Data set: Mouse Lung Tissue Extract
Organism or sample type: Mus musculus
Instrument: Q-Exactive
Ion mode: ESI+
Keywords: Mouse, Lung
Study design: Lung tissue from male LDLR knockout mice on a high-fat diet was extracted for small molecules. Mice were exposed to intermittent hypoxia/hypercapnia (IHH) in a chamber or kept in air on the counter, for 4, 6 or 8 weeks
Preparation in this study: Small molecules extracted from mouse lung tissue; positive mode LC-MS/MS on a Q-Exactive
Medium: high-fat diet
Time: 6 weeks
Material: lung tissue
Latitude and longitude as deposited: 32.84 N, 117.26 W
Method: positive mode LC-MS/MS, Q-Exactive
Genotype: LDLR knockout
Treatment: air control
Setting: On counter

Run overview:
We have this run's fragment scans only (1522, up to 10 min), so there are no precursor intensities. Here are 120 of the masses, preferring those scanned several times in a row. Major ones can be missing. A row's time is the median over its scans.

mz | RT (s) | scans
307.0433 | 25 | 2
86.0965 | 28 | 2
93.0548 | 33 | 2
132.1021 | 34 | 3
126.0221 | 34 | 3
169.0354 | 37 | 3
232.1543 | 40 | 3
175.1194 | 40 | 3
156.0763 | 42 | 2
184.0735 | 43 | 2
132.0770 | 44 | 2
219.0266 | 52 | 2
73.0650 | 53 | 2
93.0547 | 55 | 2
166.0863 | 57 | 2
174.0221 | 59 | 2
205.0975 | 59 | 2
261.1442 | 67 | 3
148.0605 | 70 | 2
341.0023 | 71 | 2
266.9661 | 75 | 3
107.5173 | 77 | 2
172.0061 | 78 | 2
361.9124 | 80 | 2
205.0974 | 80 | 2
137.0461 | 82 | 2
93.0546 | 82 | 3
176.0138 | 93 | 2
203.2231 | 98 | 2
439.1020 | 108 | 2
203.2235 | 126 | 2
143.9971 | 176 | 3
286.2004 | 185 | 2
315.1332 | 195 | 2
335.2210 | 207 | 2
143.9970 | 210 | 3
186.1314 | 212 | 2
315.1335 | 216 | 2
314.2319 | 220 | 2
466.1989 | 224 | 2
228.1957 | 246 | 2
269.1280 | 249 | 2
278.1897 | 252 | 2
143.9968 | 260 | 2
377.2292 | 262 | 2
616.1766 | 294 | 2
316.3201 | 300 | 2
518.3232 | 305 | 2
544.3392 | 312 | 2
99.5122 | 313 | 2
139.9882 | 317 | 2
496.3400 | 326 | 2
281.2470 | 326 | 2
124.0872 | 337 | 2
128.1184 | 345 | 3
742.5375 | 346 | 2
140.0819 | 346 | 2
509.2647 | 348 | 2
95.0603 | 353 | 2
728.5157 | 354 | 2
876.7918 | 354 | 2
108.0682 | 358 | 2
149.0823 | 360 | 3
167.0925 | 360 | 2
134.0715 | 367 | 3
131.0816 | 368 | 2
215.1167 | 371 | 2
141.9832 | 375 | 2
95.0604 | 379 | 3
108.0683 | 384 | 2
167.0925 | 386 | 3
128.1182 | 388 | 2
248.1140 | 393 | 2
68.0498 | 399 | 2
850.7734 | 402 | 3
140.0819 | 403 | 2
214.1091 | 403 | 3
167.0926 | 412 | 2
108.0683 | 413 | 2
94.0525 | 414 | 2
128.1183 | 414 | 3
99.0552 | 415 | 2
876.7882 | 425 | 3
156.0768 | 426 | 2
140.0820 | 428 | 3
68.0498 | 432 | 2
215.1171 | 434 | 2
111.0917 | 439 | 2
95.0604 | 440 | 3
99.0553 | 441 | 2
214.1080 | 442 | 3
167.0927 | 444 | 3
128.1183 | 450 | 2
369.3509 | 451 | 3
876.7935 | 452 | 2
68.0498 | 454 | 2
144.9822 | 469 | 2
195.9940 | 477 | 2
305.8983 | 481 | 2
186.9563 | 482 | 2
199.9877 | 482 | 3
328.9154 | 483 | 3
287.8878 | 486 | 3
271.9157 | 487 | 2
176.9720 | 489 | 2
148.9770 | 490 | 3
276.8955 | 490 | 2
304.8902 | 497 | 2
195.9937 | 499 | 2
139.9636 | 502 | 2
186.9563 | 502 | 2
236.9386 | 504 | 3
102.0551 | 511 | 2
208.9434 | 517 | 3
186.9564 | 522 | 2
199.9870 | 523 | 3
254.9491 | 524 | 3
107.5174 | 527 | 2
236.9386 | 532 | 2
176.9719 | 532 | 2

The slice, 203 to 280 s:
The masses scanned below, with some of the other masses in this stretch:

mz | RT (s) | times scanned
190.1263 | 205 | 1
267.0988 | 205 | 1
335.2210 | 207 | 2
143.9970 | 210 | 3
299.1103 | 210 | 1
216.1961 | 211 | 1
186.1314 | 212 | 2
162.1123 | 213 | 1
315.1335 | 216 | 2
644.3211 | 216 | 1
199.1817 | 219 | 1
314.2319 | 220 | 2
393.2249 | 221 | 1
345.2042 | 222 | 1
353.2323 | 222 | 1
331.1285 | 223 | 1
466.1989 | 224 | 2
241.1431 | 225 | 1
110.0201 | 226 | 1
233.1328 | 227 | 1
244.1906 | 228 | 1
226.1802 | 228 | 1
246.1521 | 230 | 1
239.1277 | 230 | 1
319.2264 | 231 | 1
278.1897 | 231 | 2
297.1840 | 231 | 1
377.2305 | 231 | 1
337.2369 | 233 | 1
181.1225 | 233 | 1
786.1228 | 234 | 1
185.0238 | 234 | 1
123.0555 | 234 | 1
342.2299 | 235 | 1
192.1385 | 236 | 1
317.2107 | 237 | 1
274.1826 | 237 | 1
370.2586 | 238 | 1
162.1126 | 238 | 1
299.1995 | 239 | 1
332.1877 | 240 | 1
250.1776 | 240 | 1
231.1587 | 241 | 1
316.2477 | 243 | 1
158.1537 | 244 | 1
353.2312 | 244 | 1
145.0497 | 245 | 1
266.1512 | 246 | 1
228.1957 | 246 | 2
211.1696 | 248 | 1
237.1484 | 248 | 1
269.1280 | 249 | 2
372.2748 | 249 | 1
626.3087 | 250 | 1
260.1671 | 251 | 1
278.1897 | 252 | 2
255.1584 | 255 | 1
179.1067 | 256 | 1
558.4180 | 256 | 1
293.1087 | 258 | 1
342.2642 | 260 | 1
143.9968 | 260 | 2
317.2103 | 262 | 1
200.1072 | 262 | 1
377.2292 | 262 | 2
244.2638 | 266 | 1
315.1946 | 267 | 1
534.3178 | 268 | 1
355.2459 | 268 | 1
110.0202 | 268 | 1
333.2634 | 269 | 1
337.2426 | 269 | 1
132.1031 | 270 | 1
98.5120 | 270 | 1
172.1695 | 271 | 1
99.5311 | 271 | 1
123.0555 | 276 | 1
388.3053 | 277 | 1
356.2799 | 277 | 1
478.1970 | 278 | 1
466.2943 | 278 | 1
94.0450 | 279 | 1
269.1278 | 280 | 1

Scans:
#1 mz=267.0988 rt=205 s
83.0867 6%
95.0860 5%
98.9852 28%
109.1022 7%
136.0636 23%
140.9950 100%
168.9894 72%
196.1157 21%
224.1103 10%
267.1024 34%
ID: C12H20KO4+; most likely C12H20O4 as [M+K]+. No structure assigned. Another ion of the same compound would help confirm this. Estimated probability 0.81.
Peaks: 83.0867 = C6H11+; 95.0860 = C7H11+; 98.9852 = C2H4KO2+; 109.1022 = C8H13+; 140.9950 = C4H6KO3+; 168.9894 = C5H6KO4+ (C7H14 lost); 267.1024 = precursor

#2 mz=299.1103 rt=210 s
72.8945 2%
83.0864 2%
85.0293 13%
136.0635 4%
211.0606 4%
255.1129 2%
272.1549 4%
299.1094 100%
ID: Likely Triethyl citrate, CCOC(=O)CC(O)(CC(=O)OCC)C(=O)OCC (C12H20O7, [M+Na]+). Estimated probability 0.87. Class: Carboxylic acids and derivatives. Another ion of the same compound would help confirm this.
Peaks: 83.0864 = C6H11+; 85.0293 = C4H5O2+; 211.0606 = C10H11O5+; 299.1094 = precursor

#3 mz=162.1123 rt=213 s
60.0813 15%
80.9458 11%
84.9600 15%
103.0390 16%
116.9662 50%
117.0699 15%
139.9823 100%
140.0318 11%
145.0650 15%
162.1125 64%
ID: The ion is C7H16NO3+. Much of the strong signal is not assigned to this ion.

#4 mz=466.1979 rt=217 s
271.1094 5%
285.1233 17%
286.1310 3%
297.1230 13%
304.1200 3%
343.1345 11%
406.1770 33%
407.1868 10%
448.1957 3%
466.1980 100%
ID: C25H28N3O6+; most likely C25H27N3O6 as [M+H]+. No structure assigned. Estimated probability 0.88. Class: Tetrapyrroles and derivatives.
Possible structures for C25H27N3O6 [M+H]+ (probability): Uroerythrin, C=CC1=C(C)C(=O)N=C1C=c1[nH]c(=Cc2[nH]c(O)c(C)c2CCC(=O)O)c(CCC(=O)O)c1C, p=33%; C=CC1=C(C)C(=Cc2[nH]c(C=C3NC(=O)C(C)=C3CCC(=O)O)c(CCC(=O)O)c2C)NC1=O, p=31%; not listed, p=36%
Peaks: 271.1094 = C15H15N2O3+; 285.1233 = C16H17N2O3+; 297.1230 = C17H17N2O3+; 304.1200 = C16H18NO5+; 343.1345 = C23H19O3+; 406.1770 = C23H24N3O4+ (C2H4O2 lost); 466.1980 = precursor

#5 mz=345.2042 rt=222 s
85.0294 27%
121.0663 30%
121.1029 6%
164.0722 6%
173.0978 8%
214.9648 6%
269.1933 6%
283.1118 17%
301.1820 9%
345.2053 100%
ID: The ion is C21H29O4+. A better scan would help confirm this.

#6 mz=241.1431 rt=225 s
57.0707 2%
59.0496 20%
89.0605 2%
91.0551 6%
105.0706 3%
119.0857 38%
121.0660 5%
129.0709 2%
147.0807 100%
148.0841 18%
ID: Best ion formula, uncertain: C13H21O4+. Estimated probability 0.68.
Peaks: 59.0496 = C3H7O+; 91.0551 = C7H7+; 119.0857 = C9H11+; 121.0660 = C8H9O+; 147.0807 = C10H11O+

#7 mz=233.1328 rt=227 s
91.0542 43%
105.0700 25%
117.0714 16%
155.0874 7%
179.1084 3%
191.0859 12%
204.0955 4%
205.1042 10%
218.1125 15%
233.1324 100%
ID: Precursor loses C3H6 to 191.0859. Formula: undetermined. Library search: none.

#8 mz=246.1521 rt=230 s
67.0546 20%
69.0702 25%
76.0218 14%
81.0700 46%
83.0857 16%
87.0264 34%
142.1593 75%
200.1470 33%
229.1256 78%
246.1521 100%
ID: Likely 2-octyl-1,3-thiazolidine-4-carboxylic acid, CCCCCCCCC1NC(C(=O)O)CS1 (C12H23NO2S, [M+H]+). Estimated probability 0.70. Class: Carboxylic acids and derivatives.
Possible structures for C12H23NO2S [M+H]+ (probability): 2-octyl-1,3-thiazolidine-4-carboxylic acid, CCCCCCCCC1NC(C(=O)O)CS1, p=70%; not listed, p=30%
Peaks: 67.0546 = C5H7+; 69.0702 = C5H9+; 76.0218 = C2H6NS+; 81.0700 = C6H9+; 83.0857 = C6H11+; 87.0264 = C4H7S+; 142.1593 = C9H20N+; 200.1470 = C11H22NS+ (CH2O2 lost); 229.1256 = C12H21O2S+ (NH3 lost); 246.1521 = precursor

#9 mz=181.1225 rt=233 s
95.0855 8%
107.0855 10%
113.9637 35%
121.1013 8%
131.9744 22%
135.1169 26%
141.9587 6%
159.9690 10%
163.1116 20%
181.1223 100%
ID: The ion is C11H17O2+.

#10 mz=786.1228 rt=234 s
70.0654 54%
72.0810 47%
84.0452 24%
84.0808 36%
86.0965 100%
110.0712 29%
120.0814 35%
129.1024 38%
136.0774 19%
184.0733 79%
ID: Fragments with one fitting formula: 120.0814 C8H10N+, 86.0965 C5H12N+, 84.0808 C5H10N+, 84.0452 C4H6NO+, 72.0810 C4H10N+, 70.0654 C4H8N+. Possible markers: 120.0814 (phenylalanine immonium), 84.0808 (lysine or pipecolate immonium), 84.0452 (glutamate or glutamine fragment). Formula: undetermined. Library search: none.

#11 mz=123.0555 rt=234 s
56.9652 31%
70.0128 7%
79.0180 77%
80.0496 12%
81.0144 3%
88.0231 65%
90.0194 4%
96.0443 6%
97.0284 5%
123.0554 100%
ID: C6H7N2O+; most likely C6H6N2O as [M+H]+. No structure assigned.

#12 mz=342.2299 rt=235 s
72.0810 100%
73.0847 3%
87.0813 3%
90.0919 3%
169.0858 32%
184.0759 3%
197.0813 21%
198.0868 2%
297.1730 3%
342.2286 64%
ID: Fragments with one fitting formula: 72.0810 C4H10N+. Ranked ion formulas (unconfirmed): C18H32NO5+ 0.28. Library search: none.

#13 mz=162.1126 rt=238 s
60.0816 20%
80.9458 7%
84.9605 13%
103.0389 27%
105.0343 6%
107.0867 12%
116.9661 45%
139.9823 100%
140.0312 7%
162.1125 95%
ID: The ion is C7H16NO3+. Much of the strong signal is not assigned to this ion.

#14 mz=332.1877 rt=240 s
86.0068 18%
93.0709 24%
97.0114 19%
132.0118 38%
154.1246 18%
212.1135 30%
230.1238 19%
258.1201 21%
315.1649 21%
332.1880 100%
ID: C16H30NO4S+; most likely C16H29NO4S as [M+H]+. No structure assigned. Estimated probability 0.81.
Possible structures for C16H29NO4S [M+H]+ (probability): CCCCOC(=O)CCCCCCCC1NC(C(=O)O)CS1 (in silico), p=15%; not listed, p=85%
Peaks: 86.0068 = C3H4NS+; 93.0709 = C7H9+; 97.0114 = C5H5S+; 132.0118 = C4H6NO2S+; 315.1649 = C16H27O4S+ (NH3 lost); 332.1880 = precursor

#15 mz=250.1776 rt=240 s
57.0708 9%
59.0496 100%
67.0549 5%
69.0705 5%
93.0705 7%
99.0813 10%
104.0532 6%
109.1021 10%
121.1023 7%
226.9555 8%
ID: Fragments with one fitting formula: 109.1021 C8H13+, 99.0813 C6H11O+, 69.0705 C5H9+, 67.0549 C5H7+, 59.0496 C3H7O+, 57.0708 C4H9+. Formula: undetermined. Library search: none.

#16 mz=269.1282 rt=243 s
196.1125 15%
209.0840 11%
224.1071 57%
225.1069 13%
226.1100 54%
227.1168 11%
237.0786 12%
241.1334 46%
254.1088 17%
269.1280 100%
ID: C16H17N2O2+; most likely C16H16N2O2 as [M+H]+. No structure assigned. Estimated probability 0.86.
Peaks: 196.1125 = C14H14N+ (C2H3NO2 lost); 209.0840 = C14H11NO+•; 224.1071 = C15H14NO+ (CH3NO lost); 226.1100 = C14H14N2O+•; 227.1168 = C14H15N2O+ (C2H2O lost); 237.0786 = C15H11NO2+•; 241.1334 = C15H17N2O+ (CO lost); 269.1280 = precursor

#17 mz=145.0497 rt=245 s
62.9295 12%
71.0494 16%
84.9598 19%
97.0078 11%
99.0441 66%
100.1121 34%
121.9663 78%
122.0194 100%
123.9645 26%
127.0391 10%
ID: The ion is C6H9O4+. Much of the strong signal is not assigned to this ion.

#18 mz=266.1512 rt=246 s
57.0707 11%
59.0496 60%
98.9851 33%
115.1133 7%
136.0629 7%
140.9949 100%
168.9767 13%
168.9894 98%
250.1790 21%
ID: The ion is C13H25KNO2+. Another ion of the same compound would help confirm this. Much of the strong signal is not assigned to this ion.

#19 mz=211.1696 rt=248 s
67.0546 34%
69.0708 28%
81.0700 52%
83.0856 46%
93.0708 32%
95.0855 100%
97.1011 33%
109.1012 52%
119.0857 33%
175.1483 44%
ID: Probably FA 13:1;O, C13H24O3, as [M+H-H2O]+. Estimated probability 0.73.
Peaks: 67.0546 = C5H7+; 69.0708 = C5H9+; 81.0700 = C6H9+; 83.0856 = C6H11+; 93.0708 = C7H9+; 95.0855 = C7H11+; 97.1011 = C7H13+; 109.1012 = C8H13+; 175.1483 = C13H19+ (2 H2O lost)

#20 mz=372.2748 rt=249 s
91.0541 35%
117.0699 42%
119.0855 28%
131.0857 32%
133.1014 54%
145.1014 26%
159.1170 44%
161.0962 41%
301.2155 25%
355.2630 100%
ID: The ion is C20H38NO5+. Estimated probability 1.00. Class: Fatty Acyls.
Possible structures for C20H34O5 [M+NH4]+ (probability): 13,14-dihydro-15-keto-PGF2alpha (LMFA03010027), CCCCCC(=O)CCC1C(O)CC(O)C1CC=CCCCC(=O)O, p=12%; not listed, p=88%
Peaks: 91.0541 = C7H7+; 117.0699 = C9H9+; 119.0855 = C9H11+; 131.0857 = C10H11+; 133.1014 = C10H13+; 145.1014 = C11H13+; 159.1170 = C12H15+; 161.0962 = C11H13O+; 301.2155 = C20H29O2+

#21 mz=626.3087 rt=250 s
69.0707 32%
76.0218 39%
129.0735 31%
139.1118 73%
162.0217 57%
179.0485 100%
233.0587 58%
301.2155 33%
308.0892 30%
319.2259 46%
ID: C30H48N3O9S+; most likely C30H47N3O9S as [M+H]+. No structure assigned. Estimated probability 0.72. Class: Carboxylic acids and derivatives. A better scan would help confirm this.
Possible structures for C30H47N3O9S [M+H]+ (probability): CCCCCC(=O)CC(C=CCC=CCC=CCCCC(=O)O)SCC(NC(=O)CCC(N)C(=O)O)C(=O)NCC(=O)O (in silico), p=11%; CCCCCC=CCC=CC=CC=CC(NC(CCC(=O)NC(CS)C(=O)NCC(=O)O)C(=O)O)C(O)CCCC(=O)O, p=9%; CCCCCC(O)C(C=CC=CC=CCC=CCCCC(=O)O)N(CC(=O)O)C(=O)C(CS)NC(=O)CCC(N)C(=O)O, p=8%; 14,15-LTC4 (LMFA03020031), CCCCCC(O)C(C=CC=CC=CCC=CCCCC(=O)O)SCC(NC(=O)CCC(N)C(=O)O)C(=O)NCC(=O)O, p=3%; not listed, p=69%
Peaks: 69.0707 = C5H9+; 76.0218 = C2H6NS+; 129.0735 = C7H13S+; 139.1118 = C9H15O+; 162.0217 = C5H8NO3S+; 301.2155 = C20H29O2+; 319.2259 = C20H31O3+

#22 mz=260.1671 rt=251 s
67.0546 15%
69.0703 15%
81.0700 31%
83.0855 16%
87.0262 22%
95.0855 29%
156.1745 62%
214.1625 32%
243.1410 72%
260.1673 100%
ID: [M+H]+ of C13H25NO2S; best candidate, uncertain: 2-nonyl-1,3-thiazolidine-4-carboxylic acid, CCCCCCCCCC1NC(C(=O)O)CS1. Estimated probability 0.57. Class: Carboxylic acids and derivatives.
Possible structures for C13H25NO2S [M+H]+ (probability): 2-nonyl-1,3-thiazolidine-4-carboxylic acid, CCCCCCCCCC1NC(C(=O)O)CS1, p=57%; not listed, p=43%
Peaks: 67.0546 = C5H7+; 69.0703 = C5H9+; 81.0700 = C6H9+; 83.0855 = C6H11+; 87.0262 = C4H7S+; 95.0855 = C7H11+; 156.1745 = C10H22N+; 214.1625 = C12H24NS+ (CH2O2 lost); 243.1410 = C13H23O2S+ (NH3 lost); 260.1673 = precursor

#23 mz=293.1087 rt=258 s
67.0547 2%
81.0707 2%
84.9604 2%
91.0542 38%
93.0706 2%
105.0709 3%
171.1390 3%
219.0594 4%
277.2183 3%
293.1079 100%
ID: Likely Benzyldiphenylphosphine oxide, O=P(Cc1ccccc1)(c1ccccc1)c1ccccc1 (C19H17OP, [M+H]+).

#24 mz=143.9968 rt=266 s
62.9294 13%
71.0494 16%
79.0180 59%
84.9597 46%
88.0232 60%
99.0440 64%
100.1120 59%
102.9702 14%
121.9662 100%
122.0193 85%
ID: Fragments with one fitting formula: 79.0180 C5H3O+. Formula: undetermined. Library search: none.

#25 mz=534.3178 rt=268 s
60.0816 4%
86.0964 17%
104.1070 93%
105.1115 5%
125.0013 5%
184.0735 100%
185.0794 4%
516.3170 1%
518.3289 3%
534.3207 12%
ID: Probably PC 18:2, C26H48NO8P, as [M+H]+. Estimated probability 0.88.
Peaks: 60.0816 = C3H10N+; 86.0964 = C5H12N+; 104.1070 = C5H14NO+; 184.0735 = C5H15NO4P+; 534.3207 = precursor

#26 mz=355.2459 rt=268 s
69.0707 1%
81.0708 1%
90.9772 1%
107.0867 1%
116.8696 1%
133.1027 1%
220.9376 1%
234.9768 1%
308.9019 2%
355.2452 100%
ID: The ion is C18H36NaO5+. Another ion of the same compound would help confirm this.

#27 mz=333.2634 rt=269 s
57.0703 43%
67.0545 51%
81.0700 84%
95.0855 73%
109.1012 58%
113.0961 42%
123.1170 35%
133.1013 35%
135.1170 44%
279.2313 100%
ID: C18H37O5+; most likely C18H36O5 as [M+H]+. No structure assigned. Estimated probability 0.98. Class: Fatty Acyls.
Possible structures for C18H36O5 [M+H]+ (probability): 9,11,12-trihydroxyoctadecanoic acid, CCCCCCC(O)C(O)CC(O)CCCCCCCC(=O)O, p=9%; 10,11,12-trihydroxyoctadecanoic acid, CCCCCCC(O)C(O)C(O)CCCCCCCCC(=O)O, p=6%; 9,10,12-trihydroxyoctadecanoic acid, CCCCCCC(O)CC(O)C(O)CCCCCCCC(=O)O, p=5%; not listed, p=80%
Peaks: 57.0703 = C4H9+; 67.0545 = C5H7+; 81.0700 = C6H9+; 95.0855 = C7H11+; 109.1012 = C8H13+; 113.0961 = C7H13O+; 123.1170 = C9H15+; 133.1013 = C10H13+; 135.1170 = C10H15+; 279.2313 = C18H31O2+ (3 H2O lost)

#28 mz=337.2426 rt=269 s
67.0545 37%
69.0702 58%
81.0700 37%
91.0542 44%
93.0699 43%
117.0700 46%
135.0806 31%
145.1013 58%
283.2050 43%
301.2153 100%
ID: Fragments with one fitting formula: 145.1013 C11H13+, 117.0700 C9H9+, 93.0699 C7H9+, 91.0542 C7H7+, 81.0700 C6H9+, 69.0702 C5H9+, 67.0545 C5H7+. Possible markers: 91.0542 (benzyl or tropylium). Formula: undetermined. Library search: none.

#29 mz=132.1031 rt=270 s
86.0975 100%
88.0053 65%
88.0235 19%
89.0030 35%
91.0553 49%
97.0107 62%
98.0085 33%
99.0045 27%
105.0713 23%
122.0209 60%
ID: [M+H]+ of C6H13NO2; a weak lead is Leucine, CC(C)CC(N)C(=O)O or something close to it. Much of the strong signal is not assigned to this ion.

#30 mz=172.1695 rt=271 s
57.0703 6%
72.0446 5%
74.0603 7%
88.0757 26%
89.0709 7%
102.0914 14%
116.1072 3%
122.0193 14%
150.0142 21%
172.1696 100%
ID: [M+H]+ of C10H21NO; best candidate, uncertain: Decanamide, CCCCCCCCCC(N)=O. Estimated probability 0.68. Class: Fatty Acyls.
Possible structures for C10H21NO [M+H]+ (probability): Decanamide, CCCCCCCCCC(N)=O, p=68%; not listed, p=32%
Peaks: 57.0703 = C4H9+; 72.0446 = C3H6NO+; 74.0603 = C3H8NO+ (C7H14 lost); 88.0757 = C4H10NO+ (C6H12 lost); 102.0914 = C5H12NO+ (C5H10 lost); 116.1072 = C6H14NO+ (C4H8 lost); 172.1696 = precursor

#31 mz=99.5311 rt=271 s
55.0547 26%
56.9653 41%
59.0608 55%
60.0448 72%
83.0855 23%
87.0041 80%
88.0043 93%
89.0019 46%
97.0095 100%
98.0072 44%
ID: Formula: undetermined. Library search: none.

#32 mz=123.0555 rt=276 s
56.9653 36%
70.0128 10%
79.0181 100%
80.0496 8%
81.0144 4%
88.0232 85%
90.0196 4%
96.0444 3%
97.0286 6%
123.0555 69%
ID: C6H7N2O+; most likely C6H6N2O as [M+H]+. No structure assigned.

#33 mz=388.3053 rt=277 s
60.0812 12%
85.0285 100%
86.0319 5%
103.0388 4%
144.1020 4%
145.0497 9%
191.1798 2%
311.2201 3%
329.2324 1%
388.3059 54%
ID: Fragments are those of a acylcarnitine. Mass fits CAR 14:0;O, C21H41NO5, as [M+H]+. The places of the oxygens and of any double bond are not determined.
Peaks: 60.0812 = C3H10N+; 85.0285 = C4H5O2+; 145.0497 = C6H9O4+; 388.3059 = precursor

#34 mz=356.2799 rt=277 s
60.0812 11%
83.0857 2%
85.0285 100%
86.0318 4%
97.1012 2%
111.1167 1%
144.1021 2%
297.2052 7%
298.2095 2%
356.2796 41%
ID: CAR 13:1, C20H37NO4, [M+H]+; acylcarnitine by its class-specific fragments.
Peaks: 60.0812 = C3H10N+; 85.0285 = C4H5O2+; 297.2052 = C17H29O4+ (C3H9N lost); 356.2796 = precursor

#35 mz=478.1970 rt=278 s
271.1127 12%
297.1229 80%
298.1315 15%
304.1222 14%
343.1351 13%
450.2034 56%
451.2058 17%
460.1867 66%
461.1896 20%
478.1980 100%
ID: The ion is C26H28N3O6+. Estimated probability 0.91.
Peaks: 271.1127 = C20H15O+; 297.1229 = C17H17N2O3+; 298.1315 = C17H18N2O3+•; 304.1222 = C19H16N2O2+•; 343.1351 = C23H19O3+; 450.2034 = C25H28N3O5+ (CO lost); 460.1867 = C26H26N3O5+ (H2O lost); 478.1980 = precursor

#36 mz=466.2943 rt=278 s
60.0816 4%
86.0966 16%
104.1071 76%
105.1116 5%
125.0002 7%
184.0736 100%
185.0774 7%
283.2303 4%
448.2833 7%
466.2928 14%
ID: lysophosphatidylcholine; LPC 14:1; C22H44NO7P; [M+H]+. The chain is known only by its carbons and double bonds.
Peaks: 60.0816 = C3H10N+; 86.0966 = C5H12N+; 104.1071 = C5H14NO+; 125.0002 = C2H6O4P+; 184.0736 = C5H15NO4P+; 448.2833 = C22H43NO6P+ (H2O lost); 466.2928 = precursor

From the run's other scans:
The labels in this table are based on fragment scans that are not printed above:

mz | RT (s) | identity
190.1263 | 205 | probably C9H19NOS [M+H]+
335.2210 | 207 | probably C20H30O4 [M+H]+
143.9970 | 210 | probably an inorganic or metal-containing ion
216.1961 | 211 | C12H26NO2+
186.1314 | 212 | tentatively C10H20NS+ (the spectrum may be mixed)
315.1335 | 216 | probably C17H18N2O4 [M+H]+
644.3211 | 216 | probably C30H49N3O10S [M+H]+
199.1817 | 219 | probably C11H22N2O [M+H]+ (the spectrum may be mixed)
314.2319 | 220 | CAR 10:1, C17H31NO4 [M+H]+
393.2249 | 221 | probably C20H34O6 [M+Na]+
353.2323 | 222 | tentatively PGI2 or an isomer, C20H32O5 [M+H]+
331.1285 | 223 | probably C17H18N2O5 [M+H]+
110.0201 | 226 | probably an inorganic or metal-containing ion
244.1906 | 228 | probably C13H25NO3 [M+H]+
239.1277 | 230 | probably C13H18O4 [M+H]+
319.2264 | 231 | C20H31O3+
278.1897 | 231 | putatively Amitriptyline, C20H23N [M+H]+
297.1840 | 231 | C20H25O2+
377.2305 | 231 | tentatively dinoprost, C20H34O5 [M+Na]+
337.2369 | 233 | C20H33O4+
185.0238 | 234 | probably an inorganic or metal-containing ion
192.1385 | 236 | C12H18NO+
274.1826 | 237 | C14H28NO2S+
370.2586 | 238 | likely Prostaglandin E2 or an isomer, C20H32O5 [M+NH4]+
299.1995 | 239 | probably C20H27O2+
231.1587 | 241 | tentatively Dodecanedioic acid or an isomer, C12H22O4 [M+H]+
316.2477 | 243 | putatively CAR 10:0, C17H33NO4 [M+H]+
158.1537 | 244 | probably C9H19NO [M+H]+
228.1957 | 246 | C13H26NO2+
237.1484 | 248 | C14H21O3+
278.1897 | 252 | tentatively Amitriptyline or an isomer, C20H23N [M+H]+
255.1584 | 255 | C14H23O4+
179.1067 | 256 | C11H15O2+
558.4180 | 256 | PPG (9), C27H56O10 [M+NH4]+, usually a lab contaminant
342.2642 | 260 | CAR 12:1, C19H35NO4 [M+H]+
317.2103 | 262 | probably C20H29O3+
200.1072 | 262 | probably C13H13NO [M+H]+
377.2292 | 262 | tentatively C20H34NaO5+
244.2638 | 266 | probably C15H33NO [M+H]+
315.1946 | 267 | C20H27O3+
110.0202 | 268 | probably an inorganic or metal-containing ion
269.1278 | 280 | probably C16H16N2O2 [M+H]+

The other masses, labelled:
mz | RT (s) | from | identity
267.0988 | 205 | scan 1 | probably C12H20O4 [M+K]+
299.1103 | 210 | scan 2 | likely Triethyl citrate, C12H20O7 [M+Na]+, usually a lab contaminant
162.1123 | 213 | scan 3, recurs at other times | probably C7H16NO3+ (the spectrum may be mixed) (perhaps background, or a peak's tail)
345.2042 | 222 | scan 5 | probably C21H29O4+
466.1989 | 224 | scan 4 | probably C25H27N3O6 [M+H]+
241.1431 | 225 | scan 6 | tentatively C13H21O4+
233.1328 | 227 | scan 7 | unlabelled
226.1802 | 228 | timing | probably [M+H-H2O]+ of the molecule that gives 244.1906 (C13H25NO3)
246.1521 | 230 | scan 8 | likely 2-octyl-1,3-thiazolidine-4-carboxylic acid, C12H23NO2S [M+H]+
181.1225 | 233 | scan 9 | probably C11H17O2+
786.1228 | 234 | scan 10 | unlabelled
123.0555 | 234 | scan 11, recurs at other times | probably C6H6N2O [M+H]+ (perhaps background, or a peak's tail)
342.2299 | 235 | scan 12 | unlabelled
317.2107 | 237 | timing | probably [M+H-2H2O]+ of the molecule that gives 370.2586 (likely Prostaglandin E2 or an isomer)
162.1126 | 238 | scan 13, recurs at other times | probably C7H16NO3+ (the spectrum may be mixed) (perhaps background, or a peak's tail)
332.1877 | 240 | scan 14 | probably C16H29NO4S [M+H]+
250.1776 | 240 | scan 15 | unlabelled
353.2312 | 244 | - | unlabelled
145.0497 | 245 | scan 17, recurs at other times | probably C6H9O4+ (the spectrum may be mixed) (perhaps background, or a peak's tail)
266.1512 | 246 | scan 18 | probably C13H25KNO2+ (the spectrum may be mixed)
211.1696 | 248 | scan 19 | likely FA 13:1;O, C13H24O3 [M+H-H2O]+
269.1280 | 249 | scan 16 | probably C16H16N2O2 [M+H]+
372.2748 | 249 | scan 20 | C20H38NO5+
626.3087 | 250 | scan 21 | probably C30H47N3O9S [M+H]+
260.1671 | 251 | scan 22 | tentatively 2-nonyl-1,3-thiazolidine-4-carboxylic acid, C13H25NO2S [M+H]+
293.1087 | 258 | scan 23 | likely Benzyldiphenylphosphine oxide, C19H17OP [M+H]+, usually a lab contaminant
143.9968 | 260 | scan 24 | unlabelled
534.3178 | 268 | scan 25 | likely PC 18:2, C26H48NO8P [M+H]+
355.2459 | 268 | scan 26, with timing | probably [M+Na]+ of the molecule that gives 333.2634 (C18H36O5)
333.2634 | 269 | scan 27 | probably C18H36O5 [M+H]+
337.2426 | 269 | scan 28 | unlabelled
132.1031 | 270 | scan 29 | tentatively Leucine or an isomer, C6H13NO2 [M+H]+ (the spectrum may be mixed)
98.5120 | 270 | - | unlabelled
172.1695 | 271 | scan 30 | tentatively Decanamide, C10H21NO [M+H]+
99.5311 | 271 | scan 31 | unlabelled
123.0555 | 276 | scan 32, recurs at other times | probably C6H6N2O [M+H]+ (perhaps background, or a peak's tail)
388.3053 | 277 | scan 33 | CAR 14:0;O, C21H41NO5 [M+H]+
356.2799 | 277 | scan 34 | CAR 13:1, C20H37NO4 [M+H]+
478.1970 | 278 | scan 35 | C26H28N3O6+
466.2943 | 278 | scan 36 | LPC 14:1, C22H44NO7P [M+H]+
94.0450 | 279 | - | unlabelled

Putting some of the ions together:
- At 228 s, 2 masses probably come from one molecule, C13H25NO3: 244.1906 [M+H]+ and 226.1802 [M+H-H2O]+.
- At 238 s, 2 masses probably come from one molecule, likely Prostaglandin E2 or an isomer (C20H32O5): 370.2586 [M+NH4]+ and 317.2107 [M+H-2H2O]+.
- At 269 s, 2 masses probably come from one molecule, C18H36O5: 333.2634 [M+H]+ and 355.2459 [M+Na]+.